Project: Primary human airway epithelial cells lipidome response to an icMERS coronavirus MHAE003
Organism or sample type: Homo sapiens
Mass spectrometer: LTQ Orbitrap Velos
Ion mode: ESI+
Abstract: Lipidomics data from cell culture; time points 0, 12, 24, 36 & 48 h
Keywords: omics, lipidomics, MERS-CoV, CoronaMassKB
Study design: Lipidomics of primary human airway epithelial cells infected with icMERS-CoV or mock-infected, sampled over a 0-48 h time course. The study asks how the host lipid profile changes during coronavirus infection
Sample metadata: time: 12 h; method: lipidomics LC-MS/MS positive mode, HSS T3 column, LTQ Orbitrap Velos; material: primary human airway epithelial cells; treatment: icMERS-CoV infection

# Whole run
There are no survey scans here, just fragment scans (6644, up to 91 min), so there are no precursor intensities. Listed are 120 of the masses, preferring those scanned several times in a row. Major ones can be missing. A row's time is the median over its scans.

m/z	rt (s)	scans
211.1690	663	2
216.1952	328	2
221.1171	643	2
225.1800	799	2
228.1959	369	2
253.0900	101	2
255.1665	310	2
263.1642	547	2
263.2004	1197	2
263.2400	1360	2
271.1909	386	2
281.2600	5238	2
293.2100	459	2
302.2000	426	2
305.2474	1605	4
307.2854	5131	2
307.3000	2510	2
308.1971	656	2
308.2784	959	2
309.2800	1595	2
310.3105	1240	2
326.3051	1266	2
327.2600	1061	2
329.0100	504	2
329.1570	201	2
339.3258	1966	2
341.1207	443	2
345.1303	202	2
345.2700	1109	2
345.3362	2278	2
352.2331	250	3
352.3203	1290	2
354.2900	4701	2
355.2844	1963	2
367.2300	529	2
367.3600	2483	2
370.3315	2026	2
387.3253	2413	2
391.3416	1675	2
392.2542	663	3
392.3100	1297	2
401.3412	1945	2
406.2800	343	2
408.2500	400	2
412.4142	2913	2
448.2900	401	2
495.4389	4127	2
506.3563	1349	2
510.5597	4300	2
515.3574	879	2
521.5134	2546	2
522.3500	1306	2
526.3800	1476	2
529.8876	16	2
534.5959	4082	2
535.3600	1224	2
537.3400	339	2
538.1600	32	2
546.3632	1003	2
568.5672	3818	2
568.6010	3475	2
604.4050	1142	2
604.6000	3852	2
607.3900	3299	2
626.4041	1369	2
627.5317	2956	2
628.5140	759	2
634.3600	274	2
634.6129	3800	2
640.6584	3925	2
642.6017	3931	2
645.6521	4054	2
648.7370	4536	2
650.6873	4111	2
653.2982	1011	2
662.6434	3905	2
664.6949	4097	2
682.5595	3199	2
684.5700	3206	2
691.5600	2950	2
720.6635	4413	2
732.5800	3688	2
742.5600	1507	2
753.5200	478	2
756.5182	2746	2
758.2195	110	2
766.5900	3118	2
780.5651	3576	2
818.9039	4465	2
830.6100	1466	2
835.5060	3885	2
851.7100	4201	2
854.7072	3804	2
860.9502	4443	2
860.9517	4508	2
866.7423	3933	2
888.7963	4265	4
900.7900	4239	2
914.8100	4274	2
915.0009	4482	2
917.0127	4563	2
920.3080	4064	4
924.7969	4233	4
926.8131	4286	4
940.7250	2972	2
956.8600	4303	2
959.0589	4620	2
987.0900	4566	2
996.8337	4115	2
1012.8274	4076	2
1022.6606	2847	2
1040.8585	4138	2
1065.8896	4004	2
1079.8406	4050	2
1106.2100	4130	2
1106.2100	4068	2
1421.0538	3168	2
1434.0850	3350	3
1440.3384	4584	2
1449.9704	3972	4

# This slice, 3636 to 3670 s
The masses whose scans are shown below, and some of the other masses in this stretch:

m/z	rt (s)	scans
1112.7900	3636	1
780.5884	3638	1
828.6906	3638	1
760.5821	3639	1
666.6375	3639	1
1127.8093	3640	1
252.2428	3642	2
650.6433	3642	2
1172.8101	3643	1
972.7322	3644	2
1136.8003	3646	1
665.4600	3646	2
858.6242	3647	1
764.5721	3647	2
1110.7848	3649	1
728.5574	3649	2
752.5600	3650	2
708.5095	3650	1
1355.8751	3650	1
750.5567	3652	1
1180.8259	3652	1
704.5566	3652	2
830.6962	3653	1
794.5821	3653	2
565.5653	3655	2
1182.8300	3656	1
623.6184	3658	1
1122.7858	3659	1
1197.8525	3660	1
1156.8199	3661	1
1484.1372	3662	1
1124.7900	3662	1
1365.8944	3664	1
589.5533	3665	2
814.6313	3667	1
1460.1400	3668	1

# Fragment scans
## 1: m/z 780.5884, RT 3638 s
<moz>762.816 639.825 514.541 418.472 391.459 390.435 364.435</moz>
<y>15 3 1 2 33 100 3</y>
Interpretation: Ion formula probably C45H83NO7P+. This scan alone may not settle the call. Some main peaks are unassigned, so the spectrum may be mixed.

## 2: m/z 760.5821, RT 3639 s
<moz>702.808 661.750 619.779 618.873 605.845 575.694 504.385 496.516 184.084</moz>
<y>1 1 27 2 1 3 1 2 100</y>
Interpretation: Ion formula probably C42H83NO8P+. This scan alone may not settle the call.

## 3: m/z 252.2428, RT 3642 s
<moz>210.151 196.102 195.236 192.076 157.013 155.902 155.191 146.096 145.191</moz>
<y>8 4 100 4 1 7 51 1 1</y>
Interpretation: The ion is C15H30N3+. This scan alone may not settle the call. Some main peaks are unassigned, so the spectrum may be mixed.

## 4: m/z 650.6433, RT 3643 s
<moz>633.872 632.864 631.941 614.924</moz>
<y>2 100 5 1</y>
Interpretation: Ion formula probably C42H84NO3+. Some main peaks are unassigned, so the spectrum may be mixed.

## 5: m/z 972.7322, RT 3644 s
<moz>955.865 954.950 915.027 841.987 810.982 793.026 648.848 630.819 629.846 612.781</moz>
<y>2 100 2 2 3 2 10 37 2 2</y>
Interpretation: The ion is C54H102NO13+. This scan alone may not settle the call. Some main peaks are unassigned, so the spectrum may be mixed.

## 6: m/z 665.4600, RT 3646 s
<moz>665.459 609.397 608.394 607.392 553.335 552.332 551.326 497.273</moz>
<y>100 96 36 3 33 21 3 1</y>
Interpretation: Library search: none. Formula candidates: C38H65O9+, score 0.52. Top candidate: [M+H]+ of C38H64O9. Assuming C38H65O9+: fragment formulas: 609.397 C34H57O9+, 553.335 C30H49O9+. Neutral losses: C4H8 to 609.397.

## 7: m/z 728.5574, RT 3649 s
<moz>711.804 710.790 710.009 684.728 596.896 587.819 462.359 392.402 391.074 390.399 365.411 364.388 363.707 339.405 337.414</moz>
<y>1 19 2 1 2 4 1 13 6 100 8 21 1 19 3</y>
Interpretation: The ion is C41H79NO7P+. This scan alone may not settle the call. Some main peaks are unassigned, so the spectrum may be mixed.

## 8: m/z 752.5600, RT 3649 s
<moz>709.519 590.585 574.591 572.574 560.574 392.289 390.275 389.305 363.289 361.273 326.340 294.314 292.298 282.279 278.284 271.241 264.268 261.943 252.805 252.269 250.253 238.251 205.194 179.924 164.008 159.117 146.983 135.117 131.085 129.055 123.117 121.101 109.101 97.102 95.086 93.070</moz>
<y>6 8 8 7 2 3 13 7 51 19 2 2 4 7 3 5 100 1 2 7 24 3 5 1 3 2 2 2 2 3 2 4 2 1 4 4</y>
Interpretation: Ion formula probably C43H79NO7P+.
Fragment ions:
  709.519 C41H74O7P+
  590.585 C39H76NO2+
  574.591 C39H76NO+
  572.574 C39H74NO+
  390.275 C20H41NO4P+
  389.305 C25H41O3+
  363.289 C23H39O3+
  361.273 C23H37O3+
  282.279 C18H36NO+
  271.241 C20H31+
  264.268 C18H34N+
  252.269 C17H34N+
  250.253 C17H32N+
  205.194 C15H25+
  93.070 C7H9+

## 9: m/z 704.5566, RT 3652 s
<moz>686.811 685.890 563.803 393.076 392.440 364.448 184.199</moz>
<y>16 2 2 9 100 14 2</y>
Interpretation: The ion is C39H79NO7P+. This scan alone may not settle the call.

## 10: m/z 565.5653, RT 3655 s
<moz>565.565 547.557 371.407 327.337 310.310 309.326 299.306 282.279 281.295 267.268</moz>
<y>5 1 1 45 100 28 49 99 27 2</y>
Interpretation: [M+H]+ of C36H72N2O2; probably N-[2-(hexadecanoylamino)ethyl]octadecanamide, CCCCCCCCCCCCCCCCCC(=O)NCCNC(=O)CCCCCCCCCCCCCCC or a near isomer. Likely class: Fatty Acyls.
Fragment ions:
  565.565 C36H73N2O2+ precursor
  327.337 C20H43N2O+
  310.310 C20H40NO+
  309.326 C20H41N2+
  299.306 C18H39N2O+
  282.279 C18H36NO+
  281.295 C18H37N2+

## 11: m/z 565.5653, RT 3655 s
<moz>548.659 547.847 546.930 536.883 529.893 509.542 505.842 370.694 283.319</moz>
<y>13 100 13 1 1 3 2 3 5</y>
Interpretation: The ion is C36H73N2O2+. This scan alone may not settle the call. Some main peaks are unassigned, so the spectrum may be mixed.

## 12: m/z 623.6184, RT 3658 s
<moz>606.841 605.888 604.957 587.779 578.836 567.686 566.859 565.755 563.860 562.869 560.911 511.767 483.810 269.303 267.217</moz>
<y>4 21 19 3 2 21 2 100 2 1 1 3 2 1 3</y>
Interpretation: Likely inorganic or metal-containing ion.

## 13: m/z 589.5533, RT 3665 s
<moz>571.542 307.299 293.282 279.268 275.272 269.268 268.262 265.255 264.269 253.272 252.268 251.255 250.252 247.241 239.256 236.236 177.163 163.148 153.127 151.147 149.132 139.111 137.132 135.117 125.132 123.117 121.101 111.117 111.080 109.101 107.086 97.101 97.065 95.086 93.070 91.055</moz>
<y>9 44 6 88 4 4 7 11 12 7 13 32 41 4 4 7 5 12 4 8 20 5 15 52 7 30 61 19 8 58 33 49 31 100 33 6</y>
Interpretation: Ion C39H73O3+, likely [M+H]+ of C39H72O3; structure open.
Fragment ions:
  571.542 C39H71O2+
  307.299 C21H39O+
  279.268 C19H35O+
  247.241 C18H31+
  177.163 C13H21+
  163.148 C12H19+
  151.147 C11H19+
  149.132 C11H17+
  139.111 C9H15O+
  137.132 C10H17+
  135.117 C10H15+
  125.132 C9H17+
  123.117 C9H15+
  121.101 C9H13+
  111.117 C8H15+
  111.080 C7H11O+
  109.101 C8H13+
  107.086 C8H11+
  97.101 C7H13+
  97.065 C6H9O+
  95.086 C7H11+
  93.070 C7H9+
  91.055 C7H7+

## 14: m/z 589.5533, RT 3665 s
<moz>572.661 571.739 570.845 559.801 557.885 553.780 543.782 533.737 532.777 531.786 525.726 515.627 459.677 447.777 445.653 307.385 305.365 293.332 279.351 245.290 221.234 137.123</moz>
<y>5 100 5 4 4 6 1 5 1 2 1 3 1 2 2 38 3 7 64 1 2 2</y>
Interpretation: The ion is C39H73O3+. This scan alone may not settle the call. Some main peaks are unassigned, so the spectrum may be mixed.

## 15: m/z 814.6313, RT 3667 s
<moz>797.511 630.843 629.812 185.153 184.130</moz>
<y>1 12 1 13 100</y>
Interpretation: Ion formula probably C46H89NO8P+. Some main peaks are unassigned, so the spectrum may be mixed.

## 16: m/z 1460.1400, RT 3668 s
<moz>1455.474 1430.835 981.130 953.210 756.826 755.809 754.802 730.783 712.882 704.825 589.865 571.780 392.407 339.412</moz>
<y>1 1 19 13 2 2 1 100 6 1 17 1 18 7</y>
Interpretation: Ion formula probably C82H161N2O14P2+. Another ion of the same compound would help confirm this. Some main peaks are unassigned, so the spectrum may be mixed.

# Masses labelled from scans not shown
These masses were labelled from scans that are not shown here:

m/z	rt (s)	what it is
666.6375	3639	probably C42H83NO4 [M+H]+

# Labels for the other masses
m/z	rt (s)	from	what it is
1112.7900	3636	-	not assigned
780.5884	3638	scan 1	tentatively C45H83NO7P+ (the spectrum may be mixed)
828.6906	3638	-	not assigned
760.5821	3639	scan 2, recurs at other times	tentatively C42H83NO8P+ (perhaps background, or a peak's tail)
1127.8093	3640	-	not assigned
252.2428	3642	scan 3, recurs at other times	probably C15H30N3+ (the spectrum may be mixed) (perhaps background, or a peak's tail)
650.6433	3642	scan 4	tentatively C42H84NO3+ (the spectrum may be mixed)
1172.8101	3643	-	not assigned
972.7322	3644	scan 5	probably C54H102NO13+ (the spectrum may be mixed)
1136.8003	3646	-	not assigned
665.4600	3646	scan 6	not assigned
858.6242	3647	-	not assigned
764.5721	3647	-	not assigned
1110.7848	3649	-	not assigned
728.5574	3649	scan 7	probably C41H79NO7P+ (the spectrum may be mixed)
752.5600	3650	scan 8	tentatively C43H79NO7P+
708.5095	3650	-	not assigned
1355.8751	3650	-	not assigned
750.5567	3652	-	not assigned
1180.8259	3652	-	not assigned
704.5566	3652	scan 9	probably C39H79NO7P+
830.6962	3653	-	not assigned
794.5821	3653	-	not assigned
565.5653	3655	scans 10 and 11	likely N-[2-(hexadecanoylamino)ethyl]octadecanamide or an isomer, C36H72N2O2 [M+H]+, usually a lab contaminant
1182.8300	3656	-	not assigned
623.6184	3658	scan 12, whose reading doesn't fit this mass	not assigned
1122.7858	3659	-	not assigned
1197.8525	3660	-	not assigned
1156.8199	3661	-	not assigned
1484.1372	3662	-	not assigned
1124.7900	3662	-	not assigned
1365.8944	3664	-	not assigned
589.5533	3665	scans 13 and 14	probably C39H72O3 [M+H]+
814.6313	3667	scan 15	tentatively C46H89NO8P+ (the spectrum may be mixed)
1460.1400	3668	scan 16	tentatively C82H161N2O14P2+ (the spectrum may be mixed)